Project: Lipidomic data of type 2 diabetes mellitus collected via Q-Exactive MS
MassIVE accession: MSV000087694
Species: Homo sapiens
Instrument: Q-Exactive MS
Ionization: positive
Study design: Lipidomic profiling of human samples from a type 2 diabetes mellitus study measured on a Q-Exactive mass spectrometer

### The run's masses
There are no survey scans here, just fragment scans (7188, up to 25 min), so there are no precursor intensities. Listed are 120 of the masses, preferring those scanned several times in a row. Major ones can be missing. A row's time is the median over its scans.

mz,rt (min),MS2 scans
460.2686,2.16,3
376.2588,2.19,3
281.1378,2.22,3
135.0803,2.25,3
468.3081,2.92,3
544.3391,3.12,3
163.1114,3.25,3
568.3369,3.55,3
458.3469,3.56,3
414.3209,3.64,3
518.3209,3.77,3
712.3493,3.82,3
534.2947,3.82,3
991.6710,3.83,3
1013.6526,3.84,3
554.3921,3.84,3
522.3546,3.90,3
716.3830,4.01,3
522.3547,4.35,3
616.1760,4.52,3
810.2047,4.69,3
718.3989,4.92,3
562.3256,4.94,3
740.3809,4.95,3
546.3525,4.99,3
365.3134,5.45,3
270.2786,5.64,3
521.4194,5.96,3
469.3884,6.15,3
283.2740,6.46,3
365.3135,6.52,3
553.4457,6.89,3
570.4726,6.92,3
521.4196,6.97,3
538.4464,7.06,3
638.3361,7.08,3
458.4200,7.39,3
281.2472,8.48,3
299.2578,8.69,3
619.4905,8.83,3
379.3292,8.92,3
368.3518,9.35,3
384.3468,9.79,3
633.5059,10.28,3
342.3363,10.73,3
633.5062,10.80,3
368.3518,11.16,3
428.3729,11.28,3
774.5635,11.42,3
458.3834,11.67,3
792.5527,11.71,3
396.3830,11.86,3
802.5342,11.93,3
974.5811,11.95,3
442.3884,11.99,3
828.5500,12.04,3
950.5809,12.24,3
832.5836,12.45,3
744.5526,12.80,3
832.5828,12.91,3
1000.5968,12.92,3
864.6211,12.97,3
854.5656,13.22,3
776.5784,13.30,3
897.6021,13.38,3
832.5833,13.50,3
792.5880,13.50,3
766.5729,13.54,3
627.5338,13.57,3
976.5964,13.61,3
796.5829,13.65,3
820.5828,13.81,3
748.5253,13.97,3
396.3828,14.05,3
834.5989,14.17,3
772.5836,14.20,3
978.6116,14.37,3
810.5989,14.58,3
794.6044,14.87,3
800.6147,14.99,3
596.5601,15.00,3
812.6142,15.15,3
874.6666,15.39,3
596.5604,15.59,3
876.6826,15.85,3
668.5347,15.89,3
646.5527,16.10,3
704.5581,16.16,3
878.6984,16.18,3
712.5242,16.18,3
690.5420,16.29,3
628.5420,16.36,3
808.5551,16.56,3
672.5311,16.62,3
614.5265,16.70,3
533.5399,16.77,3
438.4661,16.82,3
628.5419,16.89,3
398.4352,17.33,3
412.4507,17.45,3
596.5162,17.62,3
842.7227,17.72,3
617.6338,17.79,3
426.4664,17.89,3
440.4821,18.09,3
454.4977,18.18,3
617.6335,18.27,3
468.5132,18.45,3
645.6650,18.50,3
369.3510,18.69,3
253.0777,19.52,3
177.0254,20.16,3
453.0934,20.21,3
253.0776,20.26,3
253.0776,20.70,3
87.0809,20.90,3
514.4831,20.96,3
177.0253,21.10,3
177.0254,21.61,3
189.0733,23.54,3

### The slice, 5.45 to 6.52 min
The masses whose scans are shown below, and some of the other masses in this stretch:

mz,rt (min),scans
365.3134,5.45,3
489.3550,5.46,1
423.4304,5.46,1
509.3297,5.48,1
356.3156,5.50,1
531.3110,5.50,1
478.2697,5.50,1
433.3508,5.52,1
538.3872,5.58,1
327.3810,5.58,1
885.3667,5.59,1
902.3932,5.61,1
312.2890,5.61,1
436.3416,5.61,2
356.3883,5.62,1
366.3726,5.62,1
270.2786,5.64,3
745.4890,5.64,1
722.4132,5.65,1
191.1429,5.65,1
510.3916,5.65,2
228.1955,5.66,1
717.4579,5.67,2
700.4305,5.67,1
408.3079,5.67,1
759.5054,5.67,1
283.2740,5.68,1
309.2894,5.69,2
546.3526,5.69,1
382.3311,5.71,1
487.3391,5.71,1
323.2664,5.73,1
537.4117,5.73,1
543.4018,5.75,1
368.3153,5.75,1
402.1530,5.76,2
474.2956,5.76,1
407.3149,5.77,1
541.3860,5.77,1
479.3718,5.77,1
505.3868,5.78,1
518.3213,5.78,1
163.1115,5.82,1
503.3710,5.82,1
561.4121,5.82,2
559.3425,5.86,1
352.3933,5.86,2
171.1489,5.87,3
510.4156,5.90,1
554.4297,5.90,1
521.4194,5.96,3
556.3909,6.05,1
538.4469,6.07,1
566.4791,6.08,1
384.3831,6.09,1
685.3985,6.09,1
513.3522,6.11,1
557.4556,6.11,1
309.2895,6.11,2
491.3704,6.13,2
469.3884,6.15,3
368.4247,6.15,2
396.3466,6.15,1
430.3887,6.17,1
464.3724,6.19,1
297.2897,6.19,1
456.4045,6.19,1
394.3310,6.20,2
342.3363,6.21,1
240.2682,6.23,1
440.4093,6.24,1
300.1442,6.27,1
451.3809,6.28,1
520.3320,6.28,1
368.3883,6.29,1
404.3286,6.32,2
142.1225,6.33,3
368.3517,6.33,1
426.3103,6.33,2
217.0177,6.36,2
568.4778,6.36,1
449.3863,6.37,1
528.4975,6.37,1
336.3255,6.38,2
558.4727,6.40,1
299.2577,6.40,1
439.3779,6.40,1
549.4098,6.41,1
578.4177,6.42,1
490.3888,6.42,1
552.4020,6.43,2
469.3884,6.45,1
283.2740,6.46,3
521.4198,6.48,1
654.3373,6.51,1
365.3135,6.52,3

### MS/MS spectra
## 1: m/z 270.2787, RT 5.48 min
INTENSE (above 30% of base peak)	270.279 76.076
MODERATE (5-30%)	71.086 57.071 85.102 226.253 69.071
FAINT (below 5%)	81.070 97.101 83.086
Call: Ion formula C17H36NO+; adduct and structure open. (p = 0.94).
Fragment ions:
- m/z 57.071 C4H9+
- m/z 69.071 C5H9+
- m/z 71.086 C5H11+
- m/z 76.076 C3H10NO+
- m/z 81.070 C6H9+
- m/z 83.086 C6H11+
- m/z 85.102 C6H13+
- m/z 97.101 C7H13+
- m/z 226.253 C15H32N+
- m/z 270.279 precursor

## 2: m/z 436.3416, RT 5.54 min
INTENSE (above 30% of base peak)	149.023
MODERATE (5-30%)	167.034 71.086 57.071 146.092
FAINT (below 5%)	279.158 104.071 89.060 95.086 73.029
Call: Ion C26H46NO4+, likely [M+NH4]+ of C26H42O4; structure open. (p = 0.91). Class: Benzene and substituted derivatives.
Chance of each structure for C26H42O4 [M+NH4]+:
- 0.11 Dinonyl phthalate, CCCCCCCCCOC(=O)c1ccccc1C(=O)OCCCCCCCCC
- 0.05 Octyl decyl phthalate, CCCCCCCCCCOC(=O)c1ccccc1C(=O)OCCCCCCCC
- 0.04 1-O-heptyl 2-O-undecyl benzene-1,2-dicarboxylate, CCCCCCCCCCCOC(=O)c1ccccc1C(=O)OCCCCCCC
- 0.03 bis(2-ethylheptyl) benzene-1,2-dicarboxylate, CCCCCC(CC)COC(=O)c1ccccc1C(=O)OCC(CC)CCCCC
- 0.77 other
Fragment ions:
- m/z 57.071 C4H9+
- m/z 71.086 C5H11+
- m/z 149.023 C8H5O3+
- m/z 167.034 C8H7O4+

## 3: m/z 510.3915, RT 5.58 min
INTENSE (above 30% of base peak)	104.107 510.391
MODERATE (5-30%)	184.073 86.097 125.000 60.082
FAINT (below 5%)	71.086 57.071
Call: Lipid LPC O-18:0 (C26H56NO6P, [M+H]+), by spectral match. (ether lysophosphatidylcholine).
Fragment ions:
- m/z 57.071 C4H9+
- m/z 60.082 C3H10N+
- m/z 71.086 C5H11+
- m/z 86.097 C5H12N+
- m/z 104.107 C5H14NO+
- m/z 125.000 C2H6O4P+
- m/z 184.073 C5H15NO4P+
- m/z 510.391 precursor

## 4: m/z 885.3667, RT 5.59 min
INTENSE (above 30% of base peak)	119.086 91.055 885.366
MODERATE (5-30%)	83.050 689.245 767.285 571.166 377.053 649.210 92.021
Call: Small ions: 119.086 C9H11+, 91.055 C7H7+, 83.050 C5H7O+. Commonly read as 91.055 (benzyl or tropylium), though other structures fit. No confident formula. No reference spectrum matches.

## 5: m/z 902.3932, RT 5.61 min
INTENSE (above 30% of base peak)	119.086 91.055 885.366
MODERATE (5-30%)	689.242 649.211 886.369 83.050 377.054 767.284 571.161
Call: Tentative composition C53H62NO8P2+. (p = 0.58).
Chance of each structure for C53H58O8P2 [M+NH4]+:
- 0.46 CC(C)(c1ccccc1)c1ccc(OP2(=O)OCC3(CO2)COP(=O)(Oc2ccc(C(C)(C)c4ccccc4)cc2C(C)(C)c2ccccc2)OC3)c(C(C)(C)c2ccccc2)c1
- 0.54 other
Fragment ions:
- m/z 83.050 C5H7O+
- m/z 91.055 C7H7+
- m/z 119.086 C9H11+
- m/z 571.161 C36H29O3P2+
- m/z 649.211 C35H39O8P2+

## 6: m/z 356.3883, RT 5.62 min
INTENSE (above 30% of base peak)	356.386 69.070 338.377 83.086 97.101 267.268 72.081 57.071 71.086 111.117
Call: Small ions: 111.117 C8H15+, 97.101 C7H13+, 83.086 C6H11+, 72.081 C4H10N+, 71.086 C5H11+, 69.070 C5H9+. No confident formula. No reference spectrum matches.

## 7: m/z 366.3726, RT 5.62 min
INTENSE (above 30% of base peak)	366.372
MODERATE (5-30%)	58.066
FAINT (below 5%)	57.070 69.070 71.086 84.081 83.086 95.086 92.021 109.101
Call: Ion C24H48NO+, likely [M+H]+ of C24H47NO; structure open. (p = 0.85).
Fragment ions:
- m/z 57.070 C4H9+
- m/z 58.066 C3H8N+
- m/z 69.070 C5H9+
- m/z 71.086 C5H11+
- m/z 83.086 C6H11+
- m/z 84.081 C5H10N+
- m/z 95.086 C7H11+
- m/z 109.101 C8H13+
- m/z 366.372 precursor

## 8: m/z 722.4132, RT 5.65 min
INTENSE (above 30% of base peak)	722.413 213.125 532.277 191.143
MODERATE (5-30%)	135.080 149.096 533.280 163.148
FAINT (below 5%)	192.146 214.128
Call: Ion C42H57N3NaO6+, likely [M+Na]+ of C42H57N3O6; structure open. (p = 0.75).
Chance of each structure for C42H57N3O6 [M+Na]+:
- 0.29 Antioxidant TH-1790, Cc1cc(C(C)(C)C)c(O)c(C)c1Cn1c(=O)n(Cc2c(C)cc(C(C)(C)C)c(O)c2C)c(=O)n(Cc2c(C)cc(C(C)(C)C)c(O)c2C)c1=O
- 0.10 CCCCc1cc(C)c(Cn2c(=O)n(Cc3c(C)cc(CCCC)c(O)c3C)c(=O)n(Cc3c(C)cc(CCCC)c(O)c3C)c2=O)c(C)c1O
- 0.05 Cc1cc(CC(C)C)c(O)c(C)c1Cn1c(=O)n(Cc2c(C)cc(CC(C)C)c(O)c2C)c(=O)n(Cc2c(C)cc(CC(C)C)c(O)c2C)c1=O
- 0.04 Cc1c(O)cc(C(C)(C)C)c(C)c1Cn1c(=O)n(Cc2c(C)c(O)cc(C(C)(C)C)c2C)c(=O)n(Cc2c(C)c(O)cc(C(C)(C)C)c2C)c1=O
- 0.03 CC(C)c1cc(Cn2c(=O)n(Cc3cc(C(C)C)c(O)c(C(C)C)c3)c(=O)n(Cc3cc(C(C)C)c(O)c(C(C)C)c3)c2=O)cc(C(C)C)c1O
- 0.49 other
Fragment ions:
- m/z 135.080 C9H11O+
- m/z 149.096 C10H13O+
- m/z 163.148 C12H19+
- m/z 191.143 C13H19O+
- m/z 722.413 precursor

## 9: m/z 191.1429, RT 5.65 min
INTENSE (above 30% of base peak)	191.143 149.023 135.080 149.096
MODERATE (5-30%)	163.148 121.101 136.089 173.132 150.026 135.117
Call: Ion formula C13H19O+; adduct and structure open. (p = 0.99).
Fragment ions:
- m/z 121.101 C9H13+
- m/z 135.080 C9H11O+
- m/z 135.117 C10H15+
- m/z 136.089 C9H12O+•
- m/z 149.096 C10H13O+
- m/z 163.148 C12H19+
- m/z 173.132 C13H17+
- m/z 191.143 precursor

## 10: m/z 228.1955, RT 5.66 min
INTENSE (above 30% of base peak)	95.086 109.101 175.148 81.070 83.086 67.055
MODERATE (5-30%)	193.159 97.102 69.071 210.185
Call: Ion formula C13H26NO2+; adduct and structure open. (p = 1.00). Class: Fatty Acyls.
Fragment ions:
- m/z 67.055 C5H7+
- m/z 69.071 C5H9+
- m/z 81.070 C6H9+
- m/z 83.086 C6H11+
- m/z 95.086 C7H11+
- m/z 97.102 C7H13+
- m/z 109.101 C8H13+
- m/z 175.148 C13H19+
- m/z 193.159 C13H21O+
- m/z 210.185 C13H24NO+

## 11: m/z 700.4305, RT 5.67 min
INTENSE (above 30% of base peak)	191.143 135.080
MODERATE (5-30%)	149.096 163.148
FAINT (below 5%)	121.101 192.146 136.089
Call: Elutes with scan 8, and the two masses fit one molecule, C42H57N3O6, as [M+Na]+ there and [M+H]+ here. [M+H]+ of C42H57N3O6; a weak lead is Antioxidant TH-1790, Cc1cc(C(C)(C)C)c(O)c(C)c1Cn1c(=O)n(Cc2c(C)cc(C(C)(C)C)c(O)c2C)c(=O)n(Cc2c(C)cc(C(C)(C)C)c(O)c2C)c1=O or something close to it. (p = 0.69).
Chance of each structure for C42H57N3O6 [M+H]+:
- 0.45 Antioxidant TH-1790, Cc1cc(C(C)(C)C)c(O)c(C)c1Cn1c(=O)n(Cc2c(C)cc(C(C)(C)C)c(O)c2C)c(=O)n(Cc2c(C)cc(C(C)(C)C)c(O)c2C)c1=O
- 0.04 CCCCc1cc(C)c(Cn2c(=O)n(Cc3c(C)cc(CCCC)c(O)c3C)c(=O)n(Cc3c(C)cc(CCCC)c(O)c3C)c2=O)c(C)c1O
- 0.03 Cc1cc(C(C)(C)C)c(O)c(C)c1COc1nc(OCc2c(C)cc(C(C)(C)C)c(O)c2C)nc(OCc2c(C)cc(C(C)(C)C)c(O)c2C)n1
- 0.48 other
Fragment ions:
- m/z 121.101 C9H13+
- m/z 135.080 C9H11O+
- m/z 149.096 C10H13O+
- m/z 163.148 C12H19+
- m/z 191.143 C13H19O+

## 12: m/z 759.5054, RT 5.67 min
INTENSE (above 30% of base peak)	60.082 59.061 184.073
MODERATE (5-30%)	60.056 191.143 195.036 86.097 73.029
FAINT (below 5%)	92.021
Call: Small ions: 86.097 C5H12N+, 73.029 C3H5O2+. No confident formula. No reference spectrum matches.

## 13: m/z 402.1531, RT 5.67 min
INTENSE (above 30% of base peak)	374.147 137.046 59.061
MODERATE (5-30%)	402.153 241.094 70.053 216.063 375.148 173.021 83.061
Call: Small ions: 137.046 C5H5N4O+, 83.061 C4H7N2+. No confident formula. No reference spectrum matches.

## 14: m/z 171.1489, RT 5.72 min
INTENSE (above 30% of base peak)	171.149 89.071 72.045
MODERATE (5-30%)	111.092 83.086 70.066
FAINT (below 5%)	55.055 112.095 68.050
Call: Ion C9H19N2O+, likely [M+H]+ of C9H18N2O; structure open. (p = 0.91).
Chance of each structure for C9H18N2O [M+H]+:
- 0.28 3-Cyclohexyl-1,1-dimethylurea, CN(C)C(=O)NC1CCCCC1
- 0.72 other
Fragment ions:
- m/z 55.055 C4H7+
- m/z 68.050 C4H6N+
- m/z 70.066 C4H8N+
- m/z 72.045 C3H6NO+
- m/z 83.086 C6H11+
- m/z 89.071 C3H9N2O+
- m/z 111.092 C6H11N2+
- m/z 171.149 precursor

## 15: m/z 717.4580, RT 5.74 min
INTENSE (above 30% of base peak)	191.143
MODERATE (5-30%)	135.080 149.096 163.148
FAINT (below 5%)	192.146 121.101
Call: Appears at about the same time as scan 11, and together they fit one molecule, C42H57N3O6, as [M+H]+ there and [M+NH4]+ here. Likely Antioxidant TH-1790, Cc1cc(C(C)(C)C)c(O)c(C)c1Cn1c(=O)n(Cc2c(C)cc(C(C)(C)C)c(O)c2C)c(=O)n(Cc2c(C)cc(C(C)(C)C)c(O)c2C)c1=O (C42H57N3O6, [M+NH4]+). (p = 0.82).
Chance of each structure for C42H57N3O6 [M+NH4]+:
- 0.82 Antioxidant TH-1790, Cc1cc(C(C)(C)C)c(O)c(C)c1Cn1c(=O)n(Cc2c(C)cc(C(C)(C)C)c(O)c2C)c(=O)n(Cc2c(C)cc(C(C)(C)C)c(O)c2C)c1=O
- 0.18 other
Fragment ions:
- m/z 135.080 C9H11O+
- m/z 149.096 C10H13O+
- m/z 163.148 C12H19+
- m/z 191.143 C13H19O+

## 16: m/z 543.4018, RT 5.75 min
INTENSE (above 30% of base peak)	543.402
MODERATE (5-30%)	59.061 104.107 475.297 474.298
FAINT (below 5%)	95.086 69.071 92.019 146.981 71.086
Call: Small ions: 104.107 C5H14NO+, 95.086 C7H11+. Commonly read as 104.107 (choline), though other structures fit. No confident formula. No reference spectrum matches.

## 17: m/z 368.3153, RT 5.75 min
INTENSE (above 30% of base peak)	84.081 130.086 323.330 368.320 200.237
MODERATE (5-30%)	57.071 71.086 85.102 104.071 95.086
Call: Ion C22H42NO3+, likely [M+H]+ of C22H41NO3; structure open. (p = 0.71). Class: Carboxylic acids and derivatives.
Chance of each structure for C22H41NO3 [M+H]+:
- 0.32 1-(hexadecanoylamino)cyclopentane-1-carboxylic acid, CCCCCCCCCCCCCCCC(=O)NC1(C(=O)O)CCCC1
- 0.68 other
Fragment ions:
- m/z 57.071 C4H9+
- m/z 71.086 C5H11+
- m/z 84.081 C5H10N+
- m/z 85.102 C6H13+
- m/z 95.086 C7H11+
- m/z 104.071 C4H10NO2+
- m/z 130.086 C6H12NO2+
- m/z 200.237 C13H30N+
- m/z 368.320 precursor

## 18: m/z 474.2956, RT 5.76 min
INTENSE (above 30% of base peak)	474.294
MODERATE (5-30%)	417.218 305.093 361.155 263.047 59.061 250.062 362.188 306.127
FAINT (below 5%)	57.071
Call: No confident formula. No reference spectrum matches.

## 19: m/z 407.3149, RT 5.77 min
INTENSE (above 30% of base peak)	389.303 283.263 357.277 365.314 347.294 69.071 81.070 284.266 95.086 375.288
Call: Small ions: 95.086 C7H11+, 81.070 C6H9+, 69.071 C5H9+. No confident formula. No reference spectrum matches.

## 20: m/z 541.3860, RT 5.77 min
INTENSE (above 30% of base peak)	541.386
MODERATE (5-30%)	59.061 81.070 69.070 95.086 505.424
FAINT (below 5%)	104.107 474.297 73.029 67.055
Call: Small ions: 104.107 C5H14NO+, 95.086 C7H11+, 81.070 C6H9+, 73.029 C3H5O2+, 69.070 C5H9+, 67.055 C5H7+. Commonly read as 104.107 (choline), though other structures fit. No confident formula. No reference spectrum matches.

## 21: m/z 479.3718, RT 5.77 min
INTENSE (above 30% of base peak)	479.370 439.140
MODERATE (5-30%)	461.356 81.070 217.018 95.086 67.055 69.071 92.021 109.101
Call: Small ions: 109.101 C8H13+, 95.086 C7H11+, 81.070 C6H9+, 69.071 C5H9+. No confident formula. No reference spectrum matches.

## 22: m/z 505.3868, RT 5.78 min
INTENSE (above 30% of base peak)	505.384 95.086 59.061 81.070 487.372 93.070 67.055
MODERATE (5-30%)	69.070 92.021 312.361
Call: Small ions: 95.086 C7H11+, 93.070 C7H9+, 81.070 C6H9+, 69.070 C5H9+, 67.055 C5H7+. No confident formula. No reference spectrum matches.

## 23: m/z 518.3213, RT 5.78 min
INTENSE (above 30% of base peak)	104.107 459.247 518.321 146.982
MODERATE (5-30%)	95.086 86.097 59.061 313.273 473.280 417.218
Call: Tentatively the lipid LPC 16:0 (C24H50NO7P, [M+Na]+). (p = 0.67).
Fragment ions:
- m/z 86.097 C5H12N+
- m/z 95.086 C7H11+
- m/z 104.107 C5H14NO+
- m/z 146.982 C2H5NaO4P+
- m/z 518.321 precursor

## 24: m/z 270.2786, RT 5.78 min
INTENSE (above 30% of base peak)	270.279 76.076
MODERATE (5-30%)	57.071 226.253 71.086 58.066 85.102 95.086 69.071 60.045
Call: Ion formula C17H36NO+; adduct and structure open. (p = 0.94).
Fragment ions:
- m/z 57.071 C4H9+
- m/z 58.066 C3H8N+
- m/z 60.045 C2H6NO+
- m/z 69.071 C5H9+
- m/z 71.086 C5H11+
- m/z 76.076 C3H10NO+
- m/z 85.102 C6H13+
- m/z 95.086 C7H11+
- m/z 226.253 C15H32N+
- m/z 270.279 precursor

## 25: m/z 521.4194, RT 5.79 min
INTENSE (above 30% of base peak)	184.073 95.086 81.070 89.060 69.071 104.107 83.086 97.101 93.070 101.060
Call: Small ions: 104.107 C5H14NO+, 101.060 C5H9O2+, 97.101 C7H13+, 95.086 C7H11+, 93.070 C7H9+, 89.060 C4H9O2+, 83.086 C6H11+, 81.070 C6H9+. Commonly read as 104.107 (choline), 89.060 (polyethylene glycol unit), though other structures fit. No confident formula. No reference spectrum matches.

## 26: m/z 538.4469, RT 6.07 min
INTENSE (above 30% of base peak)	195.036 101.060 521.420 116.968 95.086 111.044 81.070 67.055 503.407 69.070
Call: Small ions: 111.044 C6H7O2+, 101.060 C5H9O2+, 95.086 C7H11+, 81.070 C6H9+, 69.070 C5H9+, 67.055 C5H7+. No confident formula. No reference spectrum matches.

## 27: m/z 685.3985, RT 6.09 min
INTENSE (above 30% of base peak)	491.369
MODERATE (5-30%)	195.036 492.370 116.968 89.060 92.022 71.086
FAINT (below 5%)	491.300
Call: Small ions: 89.060 C4H9O2+, 71.086 C5H11+. No confident formula. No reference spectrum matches.

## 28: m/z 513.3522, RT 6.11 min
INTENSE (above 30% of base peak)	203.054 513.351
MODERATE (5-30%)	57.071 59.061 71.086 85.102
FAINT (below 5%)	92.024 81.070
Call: Small ions: 85.102 C6H13+, 71.086 C5H11+. No confident formula. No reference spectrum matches.

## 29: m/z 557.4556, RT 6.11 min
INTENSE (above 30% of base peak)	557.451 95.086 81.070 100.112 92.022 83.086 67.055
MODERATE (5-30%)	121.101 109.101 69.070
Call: Small ions: 121.101 C9H13+, 109.101 C8H13+, 100.112 C6H14N+, 95.086 C7H11+, 83.086 C6H11+, 81.070 C6H9+, 69.070 C5H9+, 67.055 C5H7+. No confident formula. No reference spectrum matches.

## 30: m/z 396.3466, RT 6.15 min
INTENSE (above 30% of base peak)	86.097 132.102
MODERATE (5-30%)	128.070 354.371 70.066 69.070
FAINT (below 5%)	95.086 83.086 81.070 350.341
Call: Ion C24H46NO3+, likely [M+H]+ of C24H45NO3; structure open. (p = 0.95). Class: Carboxylic acids and derivatives.
Fragment ions:
- m/z 69.070 C5H9+
- m/z 70.066 C4H8N+
- m/z 83.086 C6H11+
- m/z 86.097 C5H12N+
- m/z 95.086 C7H11+
- m/z 128.070 C6H10NO2+
- m/z 132.102 C6H14NO2+

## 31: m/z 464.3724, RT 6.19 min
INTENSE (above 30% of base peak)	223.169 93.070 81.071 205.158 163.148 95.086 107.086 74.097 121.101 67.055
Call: Tentative composition C28H50NO4+. (p = 0.50).
Fragment ions:
- m/z 67.055 C5H7+
- m/z 74.097 C4H12N+
- m/z 81.071 C6H9+
- m/z 93.070 C7H9+
- m/z 95.086 C7H11+
- m/z 107.086 C8H11+
- m/z 121.101 C9H13+
- m/z 163.148 C12H19+
- m/z 205.158 C14H21O+
- m/z 223.169 C14H23O2+

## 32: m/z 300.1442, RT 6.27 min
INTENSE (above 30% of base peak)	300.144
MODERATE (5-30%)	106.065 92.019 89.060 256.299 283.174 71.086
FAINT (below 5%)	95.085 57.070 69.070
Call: Small ions: 106.065 C7H8N+, 95.085 C7H11+, 89.060 C4H9O2+, 71.086 C5H11+, 69.070 C5H9+, 57.070 C4H9+. Commonly read as 89.060 (polyethylene glycol unit), though other structures fit. No confident formula. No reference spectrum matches.

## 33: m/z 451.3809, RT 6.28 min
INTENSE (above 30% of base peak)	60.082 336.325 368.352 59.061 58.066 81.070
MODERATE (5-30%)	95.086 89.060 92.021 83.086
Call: Small ions: 95.086 C7H11+, 89.060 C4H9O2+, 83.086 C6H11+, 81.070 C6H9+. Commonly read as 89.060 (polyethylene glycol unit), though other structures fit. No confident formula. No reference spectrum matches.

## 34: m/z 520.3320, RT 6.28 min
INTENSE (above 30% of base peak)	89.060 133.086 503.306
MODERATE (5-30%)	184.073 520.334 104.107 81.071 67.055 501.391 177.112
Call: [M+NH4]+ of C22H46O12; a weak lead is undecaethylene glycol, OCCOCCOCCOCCOCCOCCOCCOCCOCCOCCOCCO or something close to it. (p = 0.70). Class: Organooxygen compounds.
Chance of each structure for C22H46O12 [M+NH4]+:
- 0.36 undecaethylene glycol, OCCOCCOCCOCCOCCOCCOCCOCCOCCOCCOCCO
- 0.64 other
Fragment ions:
- m/z 67.055 C5H7+
- m/z 81.071 C6H9+
- m/z 89.060 C4H9O2+
- m/z 133.086 C6H13O3+
- m/z 177.112 C8H17O4+
- m/z 503.306 C22H47O12+
- m/z 520.334 precursor

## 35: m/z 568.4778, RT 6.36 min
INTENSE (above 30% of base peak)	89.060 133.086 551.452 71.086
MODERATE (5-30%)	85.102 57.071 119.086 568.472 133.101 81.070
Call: [M+NH4]+ of C30H62O8; a weak lead is CCCCCCCCCCCCCCCCOCCOCCOCCOCCOCCOCCOCCO or something close to it. (p = 0.54).
Fragment ions:
- m/z 57.071 C4H9+
- m/z 71.086 C5H11+
- m/z 81.070 C6H9+
- m/z 85.102 C6H13+
- m/z 119.086 C9H11+
- m/z 133.101 C10H13+
- m/z 551.452 C30H63O8+

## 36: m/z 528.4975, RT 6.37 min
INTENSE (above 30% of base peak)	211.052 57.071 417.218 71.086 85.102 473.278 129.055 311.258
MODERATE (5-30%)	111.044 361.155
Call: Ion C32H66NO4+, likely [M+NH4]+ of C32H62O4; structure open. Much of the strong signal is not assigned to this ion.

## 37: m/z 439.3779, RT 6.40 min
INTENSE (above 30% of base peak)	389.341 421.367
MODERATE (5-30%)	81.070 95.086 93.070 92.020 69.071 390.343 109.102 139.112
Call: Ion C27H51O4+, likely [M+H]+ of C27H50O4; structure open.

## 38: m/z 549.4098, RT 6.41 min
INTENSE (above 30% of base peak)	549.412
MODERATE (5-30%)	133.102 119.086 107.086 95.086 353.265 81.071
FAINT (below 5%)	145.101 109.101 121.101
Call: Tentative composition C40H53O+. (p = 0.66).
Fragment ions:
- m/z 81.071 C6H9+
- m/z 95.086 C7H11+
- m/z 107.086 C8H11+
- m/z 109.101 C8H13+
- m/z 119.086 C9H11+
- m/z 121.101 C9H13+
- m/z 133.102 C10H13+
- m/z 145.101 C11H13+
- m/z 549.412 precursor

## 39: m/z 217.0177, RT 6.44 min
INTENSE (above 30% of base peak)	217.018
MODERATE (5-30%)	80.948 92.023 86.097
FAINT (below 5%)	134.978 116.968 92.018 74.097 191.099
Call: Likely inorganic or metal-containing ion. A better scan would help confirm this. (p = 0.78)

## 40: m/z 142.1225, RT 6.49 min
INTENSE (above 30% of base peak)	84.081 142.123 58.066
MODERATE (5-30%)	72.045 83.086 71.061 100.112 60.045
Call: Ion C8H16NO+, likely [M+H]+ of C8H15NO; structure open. (p = 0.71).
Fragment ions:
- m/z 58.066 C3H8N+
- m/z 60.045 C2H6NO+
- m/z 72.045 C3H6NO+
- m/z 83.086 C6H11+
- m/z 84.081 C5H10N+
- m/z 100.112 C6H14N+
- m/z 142.123 precursor

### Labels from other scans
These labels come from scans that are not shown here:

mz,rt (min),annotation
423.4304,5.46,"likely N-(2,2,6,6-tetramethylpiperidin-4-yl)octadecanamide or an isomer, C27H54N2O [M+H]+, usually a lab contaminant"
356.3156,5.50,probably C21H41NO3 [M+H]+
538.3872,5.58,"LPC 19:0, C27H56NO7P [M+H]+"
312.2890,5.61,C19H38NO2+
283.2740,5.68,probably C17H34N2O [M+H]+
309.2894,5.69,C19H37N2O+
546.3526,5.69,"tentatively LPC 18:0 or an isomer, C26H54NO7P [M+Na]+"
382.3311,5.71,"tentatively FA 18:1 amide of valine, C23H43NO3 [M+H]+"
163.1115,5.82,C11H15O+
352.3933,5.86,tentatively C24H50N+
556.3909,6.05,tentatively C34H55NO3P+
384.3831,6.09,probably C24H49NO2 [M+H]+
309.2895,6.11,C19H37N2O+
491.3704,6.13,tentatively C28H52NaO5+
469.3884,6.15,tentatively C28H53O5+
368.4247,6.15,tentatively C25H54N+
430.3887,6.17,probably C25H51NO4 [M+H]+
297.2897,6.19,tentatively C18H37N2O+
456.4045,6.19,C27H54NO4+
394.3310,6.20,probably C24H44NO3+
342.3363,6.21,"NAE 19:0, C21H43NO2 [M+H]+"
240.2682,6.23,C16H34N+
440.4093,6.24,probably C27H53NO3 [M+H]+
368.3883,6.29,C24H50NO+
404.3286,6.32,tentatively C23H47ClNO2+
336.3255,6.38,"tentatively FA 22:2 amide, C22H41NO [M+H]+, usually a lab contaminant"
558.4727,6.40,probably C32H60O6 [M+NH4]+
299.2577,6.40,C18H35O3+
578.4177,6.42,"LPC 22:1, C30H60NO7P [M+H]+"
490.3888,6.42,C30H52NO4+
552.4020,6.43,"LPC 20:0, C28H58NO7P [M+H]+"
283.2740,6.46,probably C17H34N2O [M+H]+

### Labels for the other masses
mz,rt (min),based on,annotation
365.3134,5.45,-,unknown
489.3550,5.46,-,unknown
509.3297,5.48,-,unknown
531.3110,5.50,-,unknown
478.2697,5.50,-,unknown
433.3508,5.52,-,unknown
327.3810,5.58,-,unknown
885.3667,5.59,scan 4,unknown
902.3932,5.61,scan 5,tentatively C53H62NO8P2+
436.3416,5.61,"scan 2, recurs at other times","probably C26H42O4 [M+NH4]+ (perhaps background, or a peak's tail)"
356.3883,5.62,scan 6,unknown
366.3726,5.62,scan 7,probably C24H47NO [M+H]+
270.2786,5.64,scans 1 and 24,C17H36NO+
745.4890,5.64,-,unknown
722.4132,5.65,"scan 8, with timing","probably [M+Na]+ of the molecule that gives 717.4579 (likely Antioxidant TH-1790), usually a lab contaminant"
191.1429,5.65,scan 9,C13H19O+
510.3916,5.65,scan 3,"putatively LPC O-18:0, C26H56NO6P [M+H]+"
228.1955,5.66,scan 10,C13H26NO2+
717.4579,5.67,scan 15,"likely Antioxidant TH-1790, C42H57N3O6 [M+NH4]+, usually a lab contaminant"
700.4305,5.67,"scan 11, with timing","probably [M+H]+ of the molecule that gives 717.4579 (likely Antioxidant TH-1790), usually a lab contaminant"
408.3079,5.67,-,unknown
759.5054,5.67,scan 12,unknown
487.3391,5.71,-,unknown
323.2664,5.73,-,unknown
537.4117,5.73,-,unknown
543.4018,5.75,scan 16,unknown
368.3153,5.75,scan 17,probably C22H41NO3 [M+H]+
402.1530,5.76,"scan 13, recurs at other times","unknown (perhaps background, or a peak's tail)"
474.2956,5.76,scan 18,unknown
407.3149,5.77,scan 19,unknown
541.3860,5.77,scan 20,unknown
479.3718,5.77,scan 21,unknown
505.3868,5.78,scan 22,unknown
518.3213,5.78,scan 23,"tentatively LPC 16:0, C24H50NO7P [M+Na]+"
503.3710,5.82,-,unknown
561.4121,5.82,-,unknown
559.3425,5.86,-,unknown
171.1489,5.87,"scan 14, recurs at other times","probably C9H18N2O [M+H]+ (perhaps background, or a peak's tail)"
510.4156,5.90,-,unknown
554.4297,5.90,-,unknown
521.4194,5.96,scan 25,unknown
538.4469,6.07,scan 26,unknown
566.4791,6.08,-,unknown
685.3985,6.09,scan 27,unknown
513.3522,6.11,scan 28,unknown
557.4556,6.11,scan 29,unknown
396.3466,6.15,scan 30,probably C24H45NO3 [M+H]+
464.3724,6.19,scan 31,tentatively C28H50NO4+
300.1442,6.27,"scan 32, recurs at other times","unknown (perhaps background, or a peak's tail)"
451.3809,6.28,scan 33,unknown
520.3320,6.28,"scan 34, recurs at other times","tentatively undecaethylene glycol or an isomer, C22H46O12 [M+NH4]+, usually a lab contaminant (perhaps background, or a peak's tail)"
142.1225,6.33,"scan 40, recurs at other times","probably C8H15NO [M+H]+ (perhaps background, or a peak's tail)"
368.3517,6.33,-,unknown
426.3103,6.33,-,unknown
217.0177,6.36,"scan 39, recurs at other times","probably an inorganic or metal-containing ion (perhaps background, or a peak's tail)"
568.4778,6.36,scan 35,"tentatively CCCCCCCCCCCCCCCCOCCOCCOCCOCCOCCOCCOCCO or an isomer, C30H62O8 [M+NH4]+, usually a lab contaminant"
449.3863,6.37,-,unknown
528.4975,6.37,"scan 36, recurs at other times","probably C32H62O4 [M+NH4]+ (the spectrum may be mixed) (perhaps background, or a peak's tail)"
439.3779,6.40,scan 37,probably C27H50O4 [M+H]+
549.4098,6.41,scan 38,tentatively C40H53O+
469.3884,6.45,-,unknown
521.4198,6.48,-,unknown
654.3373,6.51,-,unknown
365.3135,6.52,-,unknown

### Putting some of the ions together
- At 5.67 min, 3 masses probably come from one molecule, likely Antioxidant TH-1790 (C42H57N3O6), usually a lab contaminant: 717.4579 [M+NH4]+, 700.4305 [M+H]+ and 722.4132 [M+Na]+.